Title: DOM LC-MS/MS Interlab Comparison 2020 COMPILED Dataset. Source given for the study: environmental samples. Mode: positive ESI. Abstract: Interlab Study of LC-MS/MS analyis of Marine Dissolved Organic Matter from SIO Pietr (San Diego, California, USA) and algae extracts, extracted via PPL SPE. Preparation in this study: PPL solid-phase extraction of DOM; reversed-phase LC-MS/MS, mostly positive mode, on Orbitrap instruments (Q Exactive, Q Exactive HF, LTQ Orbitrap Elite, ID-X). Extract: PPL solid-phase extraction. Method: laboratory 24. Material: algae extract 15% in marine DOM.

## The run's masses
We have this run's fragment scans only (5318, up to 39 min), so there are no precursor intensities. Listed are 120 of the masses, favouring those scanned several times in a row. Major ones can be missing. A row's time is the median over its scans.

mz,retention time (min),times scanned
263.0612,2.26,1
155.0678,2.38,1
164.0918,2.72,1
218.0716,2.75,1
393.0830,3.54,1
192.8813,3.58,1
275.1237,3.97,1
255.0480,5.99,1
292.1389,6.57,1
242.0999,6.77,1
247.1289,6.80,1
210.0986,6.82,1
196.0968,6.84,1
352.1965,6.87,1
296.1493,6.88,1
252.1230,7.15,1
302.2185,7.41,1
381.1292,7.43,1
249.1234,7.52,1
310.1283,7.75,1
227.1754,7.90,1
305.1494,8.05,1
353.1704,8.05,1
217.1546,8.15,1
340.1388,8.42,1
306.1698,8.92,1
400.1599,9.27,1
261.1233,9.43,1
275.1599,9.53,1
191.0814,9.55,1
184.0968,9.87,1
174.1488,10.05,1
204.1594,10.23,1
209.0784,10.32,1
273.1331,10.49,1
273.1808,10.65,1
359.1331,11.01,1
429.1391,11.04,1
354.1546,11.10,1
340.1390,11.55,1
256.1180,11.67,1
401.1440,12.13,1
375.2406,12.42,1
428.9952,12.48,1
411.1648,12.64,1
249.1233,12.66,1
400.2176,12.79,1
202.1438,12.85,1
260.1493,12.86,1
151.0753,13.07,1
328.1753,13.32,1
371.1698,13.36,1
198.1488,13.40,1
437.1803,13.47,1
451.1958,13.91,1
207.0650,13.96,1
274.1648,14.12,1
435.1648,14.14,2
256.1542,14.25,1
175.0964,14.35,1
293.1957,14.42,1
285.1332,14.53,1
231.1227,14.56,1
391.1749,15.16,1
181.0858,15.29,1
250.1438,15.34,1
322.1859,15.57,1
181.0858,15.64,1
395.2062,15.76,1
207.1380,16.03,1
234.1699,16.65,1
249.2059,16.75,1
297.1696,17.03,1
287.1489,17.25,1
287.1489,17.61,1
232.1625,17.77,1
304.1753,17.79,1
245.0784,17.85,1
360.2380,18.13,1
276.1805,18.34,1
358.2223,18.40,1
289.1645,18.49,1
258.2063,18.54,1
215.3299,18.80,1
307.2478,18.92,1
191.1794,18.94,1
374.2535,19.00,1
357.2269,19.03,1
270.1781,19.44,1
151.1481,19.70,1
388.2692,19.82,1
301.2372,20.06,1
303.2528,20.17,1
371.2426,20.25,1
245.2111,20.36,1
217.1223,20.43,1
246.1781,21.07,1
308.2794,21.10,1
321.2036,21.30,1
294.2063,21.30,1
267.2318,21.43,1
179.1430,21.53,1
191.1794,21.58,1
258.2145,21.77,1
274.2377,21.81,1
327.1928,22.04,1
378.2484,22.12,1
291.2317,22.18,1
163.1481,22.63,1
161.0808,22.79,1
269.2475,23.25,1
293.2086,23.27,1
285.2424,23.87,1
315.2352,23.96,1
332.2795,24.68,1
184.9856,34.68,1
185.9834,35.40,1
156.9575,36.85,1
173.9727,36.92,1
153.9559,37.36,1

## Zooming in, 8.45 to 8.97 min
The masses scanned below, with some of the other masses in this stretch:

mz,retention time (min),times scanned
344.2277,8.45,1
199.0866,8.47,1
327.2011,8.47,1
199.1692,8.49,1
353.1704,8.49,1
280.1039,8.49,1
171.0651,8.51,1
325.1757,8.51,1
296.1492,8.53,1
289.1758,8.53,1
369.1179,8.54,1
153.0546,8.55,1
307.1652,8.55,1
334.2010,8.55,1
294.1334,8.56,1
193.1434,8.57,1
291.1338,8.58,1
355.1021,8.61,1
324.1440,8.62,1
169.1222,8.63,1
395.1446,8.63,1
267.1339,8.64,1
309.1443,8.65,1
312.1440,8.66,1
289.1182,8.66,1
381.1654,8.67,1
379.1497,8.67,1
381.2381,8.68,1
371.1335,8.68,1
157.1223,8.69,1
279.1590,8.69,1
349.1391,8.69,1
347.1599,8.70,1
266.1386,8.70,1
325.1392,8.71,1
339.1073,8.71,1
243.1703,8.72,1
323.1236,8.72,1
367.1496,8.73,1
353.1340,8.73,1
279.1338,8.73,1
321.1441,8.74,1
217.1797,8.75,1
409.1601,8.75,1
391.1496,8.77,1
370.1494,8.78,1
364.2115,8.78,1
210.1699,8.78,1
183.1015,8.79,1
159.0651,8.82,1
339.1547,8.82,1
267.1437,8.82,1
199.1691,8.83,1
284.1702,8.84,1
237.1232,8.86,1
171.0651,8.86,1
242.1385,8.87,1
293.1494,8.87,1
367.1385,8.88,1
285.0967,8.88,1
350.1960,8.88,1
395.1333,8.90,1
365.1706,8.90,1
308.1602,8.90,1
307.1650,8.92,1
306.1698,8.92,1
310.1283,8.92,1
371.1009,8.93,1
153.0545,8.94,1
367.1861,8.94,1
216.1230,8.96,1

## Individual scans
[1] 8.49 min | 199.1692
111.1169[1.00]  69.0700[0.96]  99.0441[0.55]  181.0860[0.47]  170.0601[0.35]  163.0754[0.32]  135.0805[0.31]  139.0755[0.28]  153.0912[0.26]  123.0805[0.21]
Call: The ion is C12H23O2+. (p = 1.00).
Fragment ions: 111.1169 = C8H15+ (C4H8O2 lost); 99.0441 = C5H7O2+; 69.0700 = C5H9+
Candidates for C12H22O2 [M+H]+, with the chance of each: 5-Dodecanolide, CCCCCCCC1CCCC(=O)O1: 0.06; 4-(2,2,3-trimethylcyclopentyl)butanoic acid, CC1CCC(CCCC(=O)O)C1(C)C: 0.04; something else: 0.90

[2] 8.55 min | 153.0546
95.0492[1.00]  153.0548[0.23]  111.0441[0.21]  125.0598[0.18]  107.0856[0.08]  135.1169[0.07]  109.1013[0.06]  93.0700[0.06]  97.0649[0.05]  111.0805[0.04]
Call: C8H9O3+; most likely C8H8O3 as [M+H]+. No structure assigned. (p = 0.82).
Fragment ions: 153.0548 = C8H9O3+ precursor; 125.0598 = C7H9O2+ (CO lost); 111.0441 = C6H7O2+ (C2H2O lost); 97.0649 = C6H9O+ (C2O2 lost); 95.0492 = C6H7O+ (C2H2O2 lost)

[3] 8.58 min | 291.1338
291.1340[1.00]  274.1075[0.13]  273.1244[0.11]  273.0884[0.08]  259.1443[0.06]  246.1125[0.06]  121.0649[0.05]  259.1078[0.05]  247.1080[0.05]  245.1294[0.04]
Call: The ion is C15H19N2O4+. (p = 0.99).
Fragment ions: 291.1340 = C15H19N2O4+ precursor; 274.1075 = C15H16NO4+ (NH3 lost); 273.1244 = C15H17N2O3+ (H2O lost); 259.1078 = C14H15N2O3+ (CH4O lost); 247.1080 = C13H15N2O3+ (C2H4O lost); 246.1125 = C14H16NO3+ (CH3NO lost); 245.1294 = C14H17N2O2+ (CH2O2 lost); 121.0649 = C8H9O+

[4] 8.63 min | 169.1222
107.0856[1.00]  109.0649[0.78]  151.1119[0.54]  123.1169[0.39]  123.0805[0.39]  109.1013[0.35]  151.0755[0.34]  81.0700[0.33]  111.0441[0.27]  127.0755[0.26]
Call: The ion is C10H17O2+. (p = 1.00).
Fragment ions: 151.1119 = C10H15O+ (H2O lost); 127.0755 = C7H11O2+ (C3H6 lost); 123.1169 = C9H15+ (CH2O2 lost); 123.0805 = C8H11O+ (C2H6O lost); 111.0441 = C6H7O2+ (C4H10 lost); 109.1013 = C8H13+ (C2H4O2 lost); 109.0649 = C7H9O+ (C3H8O lost); 107.0856 = C8H11+ (C2H6O2 lost); 81.0700 = C6H9+ (C4H8O2 lost)

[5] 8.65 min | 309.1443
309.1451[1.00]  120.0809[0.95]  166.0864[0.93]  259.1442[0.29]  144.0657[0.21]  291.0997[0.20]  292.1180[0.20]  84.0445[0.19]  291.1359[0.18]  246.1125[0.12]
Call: The ion is C15H21N2O5+. (p = 1.00).
Fragment ions: 309.1451 = C15H21N2O5+ precursor; 292.1180 = C15H18NO5+ (NH3 lost); 246.1125 = C14H16NO3+ (CH5NO2 lost); 166.0864 = C9H12NO2+; 144.0657 = C6H10NO3+; 120.0809 = C8H10N+; 84.0445 = C4H6NO+

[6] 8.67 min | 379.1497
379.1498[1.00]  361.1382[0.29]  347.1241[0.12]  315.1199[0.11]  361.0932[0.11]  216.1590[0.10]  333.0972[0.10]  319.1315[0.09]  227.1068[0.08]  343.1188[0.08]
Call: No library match. No confident formula. Neutral losses: H2O to 361.1382, CH4O to 347.1241.

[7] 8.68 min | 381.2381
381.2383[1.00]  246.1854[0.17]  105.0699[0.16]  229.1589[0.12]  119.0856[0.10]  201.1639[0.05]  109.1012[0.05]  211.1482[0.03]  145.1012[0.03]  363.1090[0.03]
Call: Ion formula probably C20H33N2O5+. This ion alone may not settle the call. (p = 0.63).
Fragment ions: 381.2383 = C20H33N2O5+ precursor; 246.1854 = C16H24NO+; 229.1589 = C16H21O+; 201.1639 = C15H21+; 145.1012 = C11H13+; 119.0856 = C9H11+; 109.1012 = C8H13+; 105.0699 = C8H9+

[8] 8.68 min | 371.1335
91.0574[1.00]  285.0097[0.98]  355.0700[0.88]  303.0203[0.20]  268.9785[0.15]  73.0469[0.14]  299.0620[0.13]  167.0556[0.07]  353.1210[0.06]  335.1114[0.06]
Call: Reads as siloxane background ion. (p = 0.95)

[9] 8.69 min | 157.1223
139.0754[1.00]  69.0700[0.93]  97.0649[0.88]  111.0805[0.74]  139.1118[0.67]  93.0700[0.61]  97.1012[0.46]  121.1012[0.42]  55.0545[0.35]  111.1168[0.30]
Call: C9H17O2+; most likely C9H16O2 as [M+H]+. No structure assigned. (p = 0.98).
Fragment ions: 139.1118 = C9H15O+ (H2O lost); 121.1012 = C9H13+ (2 H2O lost); 111.1168 = C8H15+ (CH2O2 lost); 111.0805 = C7H11O+ (C2H6O lost); 97.1012 = C7H13+ (C2H4O2 lost); 97.0649 = C6H9O+ (C3H8O lost); 93.0700 = C7H9+; 69.0700 = C5H9+ (C4H8O2 lost); 55.0545 = C4H7+

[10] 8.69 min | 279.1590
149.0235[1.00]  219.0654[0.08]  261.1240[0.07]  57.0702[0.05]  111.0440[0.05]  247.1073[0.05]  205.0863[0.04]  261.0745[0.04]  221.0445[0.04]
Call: [M+H]+ of C16H22O4; a weak lead is Dibutyl phthalate, CCCCOC(=O)c1ccccc1C(=O)OCCCC or something close to it. (p = 0.52).
Fragment ions: 205.0863 = C12H13O3+ (C4H10O lost); 149.0235 = C8H5O3+; 111.0440 = C6H7O2+; 57.0702 = C4H9+
Candidates for C16H22O4 [M+H]+, with the chance of each: Dibutyl phthalate, CCCCOC(=O)c1ccccc1C(=O)OCCCC: 0.16; Octyl hydrogen phthalate, CCCCCCCCOC(=O)c1ccccc1C(=O)O: 0.08; Butyl isobutyl phthalate, CCCCOC(=O)c1ccccc1C(=O)OCC(C)C: 0.05; Diisobutyl phthalate, CC(C)COC(=O)c1ccccc1C(=O)OCC(C)C: 0.05; something else: 0.66

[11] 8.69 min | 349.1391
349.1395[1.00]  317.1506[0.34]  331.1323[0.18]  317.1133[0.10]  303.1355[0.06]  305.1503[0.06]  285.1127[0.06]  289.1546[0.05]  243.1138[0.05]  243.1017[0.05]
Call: Ion formula probably C17H21N2O6+. (p = 0.57).
Fragment ions: 349.1395 = C17H21N2O6+ precursor; 317.1133 = C16H17N2O5+ (CH4O lost); 305.1503 = C16H21N2O4+ (CO2 lost); 243.1138 = C14H15N2O2+; 243.1017 = C15H15O3+

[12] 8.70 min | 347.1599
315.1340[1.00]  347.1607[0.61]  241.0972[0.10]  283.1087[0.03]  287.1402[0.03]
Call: [M+H]+ of C18H22N2O5; a weak lead is COc1cc(-c2nc3c(n2O)C(=O)CC(C)(C)C3)cc(OC)c1OC or something close to it. (p = 0.52).
Fragment ions: 347.1607 = C18H23N2O5+ precursor; 315.1340 = C17H19N2O4+ (CH4O lost); 241.0972 = C14H13N2O2+

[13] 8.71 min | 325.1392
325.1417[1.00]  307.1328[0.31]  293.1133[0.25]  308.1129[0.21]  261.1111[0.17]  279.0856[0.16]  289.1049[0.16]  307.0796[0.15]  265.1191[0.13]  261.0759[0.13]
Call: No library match. No confident formula. Neutral losses: NH3 to 308.1129, CH4O to 293.1133, C2H4O2 to 265.1191.

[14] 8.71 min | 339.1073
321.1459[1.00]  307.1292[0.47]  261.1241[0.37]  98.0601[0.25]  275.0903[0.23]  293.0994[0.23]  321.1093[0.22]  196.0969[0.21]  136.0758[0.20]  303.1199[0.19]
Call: Ion formula probably C16H19O8+. A better scan would help confirm this.

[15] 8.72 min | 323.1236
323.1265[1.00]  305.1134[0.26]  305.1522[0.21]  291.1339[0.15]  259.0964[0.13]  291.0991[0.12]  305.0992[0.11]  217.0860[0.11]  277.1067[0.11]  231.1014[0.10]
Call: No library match. No confident formula. Neutral losses: H2O to 305.1134.

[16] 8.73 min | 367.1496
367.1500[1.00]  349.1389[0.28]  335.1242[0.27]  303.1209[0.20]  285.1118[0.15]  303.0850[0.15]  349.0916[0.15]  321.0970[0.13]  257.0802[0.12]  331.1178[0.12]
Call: Ion formula probably C17H23N2O7+. This ion alone may not settle the call. (p = 0.85).
Fragment ions: 367.1500 = C17H23N2O7+ precursor; 349.1389 = C17H21N2O6+ (H2O lost); 335.1242 = C16H19N2O6+ (CH4O lost); 321.0970 = C16H17O7+ (CH6N2 lost); 257.0802 = C15H13O4+

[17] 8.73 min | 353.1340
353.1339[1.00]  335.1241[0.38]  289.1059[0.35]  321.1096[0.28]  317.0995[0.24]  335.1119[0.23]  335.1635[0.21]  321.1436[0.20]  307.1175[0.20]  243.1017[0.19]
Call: Ion formula probably C16H21N2O7+. This spectrum alone may not be enough to confirm it. (p = 0.71).
Fragment ions: 353.1339 = C16H21N2O7+ precursor; 335.1241 = C16H19N2O6+ (H2O lost); 243.1017 = C15H15O3+

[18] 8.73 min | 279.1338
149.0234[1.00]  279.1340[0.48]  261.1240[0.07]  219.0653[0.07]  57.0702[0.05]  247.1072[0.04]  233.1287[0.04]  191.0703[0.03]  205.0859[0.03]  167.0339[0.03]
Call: The ion is C14H19N2O4+. (p = 0.99).
Fragment ions: 279.1340 = C14H19N2O4+ precursor; 261.1240 = C14H17N2O3+ (H2O lost); 219.0653 = C12H11O4+ (C2H8N2 lost); 149.0234 = C8H5O3+; 57.0702 = C4H9+

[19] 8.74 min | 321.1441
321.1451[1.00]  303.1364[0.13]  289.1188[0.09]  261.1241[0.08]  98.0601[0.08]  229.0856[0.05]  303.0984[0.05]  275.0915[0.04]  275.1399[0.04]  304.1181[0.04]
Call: The ion is C16H21N2O5+. (p = 0.99).
Fragment ions: 321.1451 = C16H21N2O5+ precursor; 304.1181 = C16H18NO5+ (NH3 lost); 289.1188 = C15H17N2O4+ (CH4O lost); 275.1399 = C15H19N2O3+ (CH2O2 lost); 275.0915 = C15H15O5+ (CH6N2 lost); 261.1241 = C14H17N2O3+ (C2H4O2 lost); 229.0856 = C14H13O3+ (C2H8N2O2 lost); 98.0601 = C5H8NO+

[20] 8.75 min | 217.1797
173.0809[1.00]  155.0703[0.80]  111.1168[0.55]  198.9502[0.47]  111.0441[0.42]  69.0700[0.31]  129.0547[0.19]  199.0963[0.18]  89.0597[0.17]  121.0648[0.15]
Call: C12H25O3+; most likely C12H24O3 as [M+H]+. No structure assigned.

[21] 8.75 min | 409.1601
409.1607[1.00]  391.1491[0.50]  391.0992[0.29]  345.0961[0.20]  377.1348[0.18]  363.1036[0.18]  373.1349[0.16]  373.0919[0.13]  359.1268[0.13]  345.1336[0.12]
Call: Ion formula probably C19H25N2O8+. A better scan would help confirm this. (p = 0.77).
Fragment ions: 409.1607 = C19H25N2O8+ precursor; 391.1491 = C19H23N2O7+ (H2O lost); 377.1348 = C18H21N2O7+ (CH4O lost); 345.0961 = C18H17O7+

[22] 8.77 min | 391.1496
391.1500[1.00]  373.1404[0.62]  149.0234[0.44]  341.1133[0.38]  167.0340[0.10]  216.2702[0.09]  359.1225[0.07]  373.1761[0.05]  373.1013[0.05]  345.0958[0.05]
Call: Ion formula probably C19H23N2O7+. This ion alone may not settle the call. (p = 0.53).
Fragment ions: 391.1500 = C19H23N2O7+ precursor; 373.1404 = C19H21N2O6+ (H2O lost); 341.1133 = C18H17N2O5+; 167.0340 = C8H7O4+; 149.0234 = C8H5O3+

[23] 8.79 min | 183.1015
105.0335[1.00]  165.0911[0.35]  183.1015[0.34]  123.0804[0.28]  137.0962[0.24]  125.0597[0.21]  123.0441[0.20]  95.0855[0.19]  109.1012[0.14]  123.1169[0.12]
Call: C10H15O3+; most likely C10H14O3 as [M+H]+. No structure assigned. (p = 0.72).
Fragment ions: 183.1015 = C10H15O3+ precursor; 165.0911 = C10H13O2+ (H2O lost); 137.0962 = C9H13O+ (CH2O2 lost); 125.0597 = C7H9O2+ (C3H6O lost); 123.0804 = C8H11O+ (C2H4O2 lost); 123.0441 = C7H7O2+ (C3H8O lost); 109.1012 = C8H13+ (C2H2O3 lost); 105.0335 = C7H5O+; 95.0855 = C7H11+ (C3H4O3 lost)

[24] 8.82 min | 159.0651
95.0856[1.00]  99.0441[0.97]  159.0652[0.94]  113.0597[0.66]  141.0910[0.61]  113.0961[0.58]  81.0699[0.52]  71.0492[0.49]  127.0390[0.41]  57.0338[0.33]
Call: Formula only (level 4): ion C7H11O4+; adduct uncertain.
Fragment ions: 159.0652 = C7H11O4+ precursor; 127.0390 = C6H7O3+ (CH4O lost); 113.0597 = C6H9O2+ (CH2O2 lost); 99.0441 = C5H7O2+ (C2H4O2 lost); 81.0699 = C6H9+ (CH2O4 lost); 71.0492 = C4H7O+ (C3H4O3 lost); 57.0338 = C3H5O+

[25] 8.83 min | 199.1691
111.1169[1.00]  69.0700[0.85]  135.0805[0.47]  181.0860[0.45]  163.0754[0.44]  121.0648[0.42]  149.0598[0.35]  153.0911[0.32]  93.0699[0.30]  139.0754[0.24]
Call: The ion is C12H23O2+. (p = 1.00).
Fragment ions: 111.1169 = C8H15+ (C4H8O2 lost); 93.0699 = C7H9+; 69.0700 = C5H9+
Candidates for C12H22O2 [M+H]+, with the chance of each: 5-Dodecanolide, CCCCCCCC1CCCC(=O)O1: 0.05; 5,5-dibutyloxolan-2-one, CCCCC1(CCCC)CCC(=O)O1: 0.03; something else: 0.92

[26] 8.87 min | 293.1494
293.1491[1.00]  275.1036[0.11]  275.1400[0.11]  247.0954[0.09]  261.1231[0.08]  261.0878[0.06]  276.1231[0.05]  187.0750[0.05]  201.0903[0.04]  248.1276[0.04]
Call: The ion is C15H21N2O4+. (p = 0.99).
Fragment ions: 293.1491 = C15H21N2O4+ precursor; 276.1231 = C15H18NO4+ (NH3 lost); 275.1400 = C15H19N2O3+ (H2O lost); 261.1231 = C14H17N2O3+ (CH4O lost); 248.1276 = C14H18NO3+ (CH3NO lost); 201.0903 = C13H13O2+ (C2H8N2O2 lost); 187.0750 = C12H11O2+

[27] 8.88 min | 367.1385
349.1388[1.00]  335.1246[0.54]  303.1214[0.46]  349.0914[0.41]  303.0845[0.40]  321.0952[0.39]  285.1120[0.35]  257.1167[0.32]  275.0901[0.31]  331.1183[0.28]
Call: C18H23O8+; most likely C18H22O8 as [M+H]+. No structure assigned. (p = 0.93).
Fragment ions: 331.1183 = C18H19O6+ (2 H2O lost); 285.1120 = C17H17O4+; 257.1167 = C16H17O3+
Candidates for C18H22O8 [M+H]+, with the chance of each: CC(O)C1OC(=O)CC2=C1C(O)C1OC(=O)C3(C)C(O)C4OC4C2(C)C13: 0.06; CC(O)c1oc(=O)cc2c1CC1OC(=O)C3(C)C(O)C(O)C(O)C2(C)C13 (in silico): 0.05; something else: 0.89

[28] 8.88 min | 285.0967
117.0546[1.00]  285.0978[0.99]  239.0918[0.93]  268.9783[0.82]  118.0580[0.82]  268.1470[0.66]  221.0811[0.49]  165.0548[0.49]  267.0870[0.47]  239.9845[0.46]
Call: C13H17O7+; most likely C13H16O7 as [M+H]+. No structure assigned. (p = 0.88).
Fragment ions: 285.0978 = C13H17O7+ precursor; 267.0870 = C13H15O6+ (H2O lost); 239.0918 = C12H15O5+ (CH2O2 lost); 221.0811 = C12H13O4+ (CH2O2 + H2O lost); 165.0548 = C9H9O3+; 117.0546 = C5H9O3+

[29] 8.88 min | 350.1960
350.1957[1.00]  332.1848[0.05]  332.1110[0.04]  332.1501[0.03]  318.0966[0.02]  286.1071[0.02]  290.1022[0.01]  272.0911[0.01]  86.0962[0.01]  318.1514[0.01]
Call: Ion formula probably C19H28NO5+.

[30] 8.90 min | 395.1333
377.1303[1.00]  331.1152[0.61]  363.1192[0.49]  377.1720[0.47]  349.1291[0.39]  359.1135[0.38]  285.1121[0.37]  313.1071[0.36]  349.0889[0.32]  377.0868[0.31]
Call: C19H23O9+; most likely C19H22O9 as [M+H]+. No structure assigned. (p = 0.85).
Fragment ions: 359.1135 = C19H19O7+ (2 H2O lost); 349.1291 = C18H21O7+ (CH2O2 lost); 313.1071 = C18H17O5+; 285.1121 = C17H17O4+

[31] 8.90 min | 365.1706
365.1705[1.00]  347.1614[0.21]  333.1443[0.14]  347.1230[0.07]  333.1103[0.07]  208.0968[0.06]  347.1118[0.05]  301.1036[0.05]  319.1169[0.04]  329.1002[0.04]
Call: C18H25N2O6+; most likely C18H24N2O6 as [M+H]+. No structure assigned.

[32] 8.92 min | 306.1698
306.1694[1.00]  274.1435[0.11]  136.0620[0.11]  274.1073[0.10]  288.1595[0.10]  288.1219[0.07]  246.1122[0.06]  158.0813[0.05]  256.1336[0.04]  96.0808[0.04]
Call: C17H24NO4+; most likely C17H23NO4 as [M+H]+. No structure assigned. (p = 0.74).
Fragment ions: 306.1694 = C17H24NO4+ precursor; 288.1595 = C17H22NO3+ (H2O lost); 274.1435 = C16H20NO3+ (CH4O lost); 256.1336 = C16H18NO2+; 246.1122 = C14H16NO3+ (C3H8O lost); 158.0813 = C7H12NO3+; 96.0808 = C6H10N+
Candidates for C17H23NO4 [M+H]+, with the chance of each: COC1CC=C2CCN3CCCC4(O)COC(=O)C=C4C23C1: 0.13; something else: 0.87

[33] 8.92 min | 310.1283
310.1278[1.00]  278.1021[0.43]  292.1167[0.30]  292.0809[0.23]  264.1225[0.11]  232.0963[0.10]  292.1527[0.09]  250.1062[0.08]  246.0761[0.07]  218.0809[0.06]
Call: C15H20NO6+; most likely C15H19NO6 as [M+H]+. No structure assigned. (p = 0.86).
Fragment ions: 310.1278 = C15H20NO6+ precursor; 278.1021 = C14H16NO5+ (CH4O lost); 264.1225 = C14H18NO4+ (CH2O2 lost); 246.0761 = C13H12NO4+; 232.0963 = C13H14NO3+ (C2H6O3 lost); 218.0809 = C12H12NO3+ (C3H8O3 lost)

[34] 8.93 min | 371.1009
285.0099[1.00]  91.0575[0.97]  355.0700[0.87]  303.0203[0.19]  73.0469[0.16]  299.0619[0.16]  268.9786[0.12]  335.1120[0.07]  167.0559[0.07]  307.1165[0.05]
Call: Reads as siloxane background ion. (p = 0.55)

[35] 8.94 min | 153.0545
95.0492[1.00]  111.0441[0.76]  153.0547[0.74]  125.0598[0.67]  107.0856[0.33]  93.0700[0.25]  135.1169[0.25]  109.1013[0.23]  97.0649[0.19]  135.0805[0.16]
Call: C8H9O3+; most likely C8H8O3 as [M+H]+. No structure assigned. (p = 0.73).
Fragment ions: 153.0547 = C8H9O3+ precursor; 125.0598 = C7H9O2+ (CO lost); 111.0441 = C6H7O2+ (C2H2O lost); 97.0649 = C6H9O+ (C2O2 lost); 95.0492 = C6H7O+ (C2H2O2 lost)

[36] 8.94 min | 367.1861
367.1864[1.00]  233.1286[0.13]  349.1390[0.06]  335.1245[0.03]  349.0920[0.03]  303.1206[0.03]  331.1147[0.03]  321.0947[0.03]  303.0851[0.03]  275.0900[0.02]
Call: Ion formula probably C18H27N2O6+. This ion alone may not settle the call.

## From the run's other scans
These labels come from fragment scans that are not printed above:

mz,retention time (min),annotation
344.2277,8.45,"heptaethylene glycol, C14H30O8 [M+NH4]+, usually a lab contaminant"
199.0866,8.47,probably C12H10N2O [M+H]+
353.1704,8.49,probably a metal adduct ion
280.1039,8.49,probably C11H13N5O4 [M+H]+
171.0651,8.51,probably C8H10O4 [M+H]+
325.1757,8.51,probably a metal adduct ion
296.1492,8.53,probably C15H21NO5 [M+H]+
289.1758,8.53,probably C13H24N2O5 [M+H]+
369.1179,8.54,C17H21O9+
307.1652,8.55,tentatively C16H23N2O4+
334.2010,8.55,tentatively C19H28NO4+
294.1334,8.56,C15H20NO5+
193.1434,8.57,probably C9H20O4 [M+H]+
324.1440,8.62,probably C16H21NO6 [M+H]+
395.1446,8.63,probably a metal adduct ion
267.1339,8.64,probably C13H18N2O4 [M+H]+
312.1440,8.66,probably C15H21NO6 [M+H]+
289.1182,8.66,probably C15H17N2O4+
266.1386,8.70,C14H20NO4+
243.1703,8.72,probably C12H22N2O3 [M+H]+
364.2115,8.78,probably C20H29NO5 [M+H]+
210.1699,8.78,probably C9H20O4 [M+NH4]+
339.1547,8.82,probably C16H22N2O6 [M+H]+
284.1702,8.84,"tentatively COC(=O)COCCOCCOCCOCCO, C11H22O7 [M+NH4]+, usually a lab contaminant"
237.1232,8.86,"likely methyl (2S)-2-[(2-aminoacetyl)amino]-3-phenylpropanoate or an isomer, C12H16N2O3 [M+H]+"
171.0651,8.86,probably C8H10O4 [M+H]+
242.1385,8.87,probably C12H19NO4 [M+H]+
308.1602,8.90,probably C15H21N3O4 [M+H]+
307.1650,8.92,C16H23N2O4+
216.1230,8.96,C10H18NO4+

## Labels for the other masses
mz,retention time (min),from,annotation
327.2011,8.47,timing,"probably [M+H]+ of the molecule that gives 344.2277 (heptaethylene glycol), usually a lab contaminant"
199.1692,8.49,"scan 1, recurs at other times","C12H23O2+ (perhaps background, or a peak's tail)"
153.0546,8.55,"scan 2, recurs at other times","probably C8H8O3 [M+H]+ (perhaps background, or a peak's tail)"
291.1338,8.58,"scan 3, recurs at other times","C15H19N2O4+ (perhaps background, or a peak's tail)"
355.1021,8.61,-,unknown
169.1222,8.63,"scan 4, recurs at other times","C10H17O2+ (perhaps background, or a peak's tail)"
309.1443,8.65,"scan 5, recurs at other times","C15H21N2O5+ (perhaps background, or a peak's tail)"
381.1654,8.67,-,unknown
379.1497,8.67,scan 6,unknown
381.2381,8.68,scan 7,tentatively C20H33N2O5+
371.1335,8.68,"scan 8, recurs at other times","probably a siloxane background ion (perhaps background, or a peak's tail)"
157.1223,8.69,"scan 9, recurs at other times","probably C9H16O2 [M+H]+ (perhaps background, or a peak's tail)"
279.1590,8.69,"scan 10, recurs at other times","tentatively Dibutyl phthalate or an isomer, C16H22O4 [M+H]+, usually a lab contaminant (perhaps background, or a peak's tail)"
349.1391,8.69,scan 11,tentatively C17H21N2O6+
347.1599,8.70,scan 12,"tentatively COc1cc(-c2nc3c(n2O)C(=O)CC(C)(C)C3)cc(OC)c1OC or an isomer, C18H22N2O5 [M+H]+"
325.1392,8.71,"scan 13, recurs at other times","unknown (perhaps background, or a peak's tail)"
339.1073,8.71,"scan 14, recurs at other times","tentatively C16H19O8+ (perhaps background, or a peak's tail)"
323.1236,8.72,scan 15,unknown
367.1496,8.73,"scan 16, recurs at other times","tentatively C17H23N2O7+ (perhaps background, or a peak's tail)"
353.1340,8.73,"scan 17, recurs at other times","tentatively C16H21N2O7+ (perhaps background, or a peak's tail)"
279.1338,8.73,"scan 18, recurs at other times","C14H19N2O4+ (perhaps background, or a peak's tail)"
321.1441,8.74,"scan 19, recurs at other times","C16H21N2O5+ (perhaps background, or a peak's tail)"
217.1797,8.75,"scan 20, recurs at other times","probably C12H24O3 [M+H]+ (perhaps background, or a peak's tail)"
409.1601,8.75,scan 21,tentatively C19H25N2O8+
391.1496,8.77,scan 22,tentatively C19H23N2O7+
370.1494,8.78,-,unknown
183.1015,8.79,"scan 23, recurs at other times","probably C10H14O3 [M+H]+ (perhaps background, or a peak's tail)"
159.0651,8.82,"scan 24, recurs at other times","C7H11O4+ (perhaps background, or a peak's tail)"
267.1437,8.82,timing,"probably [M+H]+ of the molecule that gives 284.1702 (tentatively COC(=O)COCCOCCOCCOCCO), usually a lab contaminant"
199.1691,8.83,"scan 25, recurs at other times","C12H23O2+ (perhaps background, or a peak's tail)"
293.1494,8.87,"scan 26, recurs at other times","C15H21N2O4+ (perhaps background, or a peak's tail)"
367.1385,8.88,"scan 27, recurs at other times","probably C18H22O8 [M+H]+ (perhaps background, or a peak's tail)"
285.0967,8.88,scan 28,probably C13H16O7 [M+H]+
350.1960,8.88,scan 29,tentatively C19H28NO5+
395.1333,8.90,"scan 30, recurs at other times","probably C19H22O9 [M+H]+ (perhaps background, or a peak's tail)"
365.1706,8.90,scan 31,probably C18H24N2O6 [M+H]+
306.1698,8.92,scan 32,probably C17H23NO4 [M+H]+
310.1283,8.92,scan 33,probably C15H19NO6 [M+H]+
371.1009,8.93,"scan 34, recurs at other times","probably a siloxane background ion (perhaps background, or a peak's tail)"
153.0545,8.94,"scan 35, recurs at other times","probably C8H8O3 [M+H]+ (perhaps background, or a peak's tail)"
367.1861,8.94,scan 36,tentatively C18H27N2O6+

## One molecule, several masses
- At 8.45 min, 2 masses probably come from one molecule, heptaethylene glycol (C14H30O8), usually a lab contaminant: 344.2277 [M+NH4]+ and 327.2011 [M+H]+.
- At 8.84 min, 2 masses probably come from one molecule, tentatively COC(=O)COCCOCCOCCOCCO (C11H22O7), usually a lab contaminant: 284.1702 [M+NH4]+ and 267.1437 [M+H]+.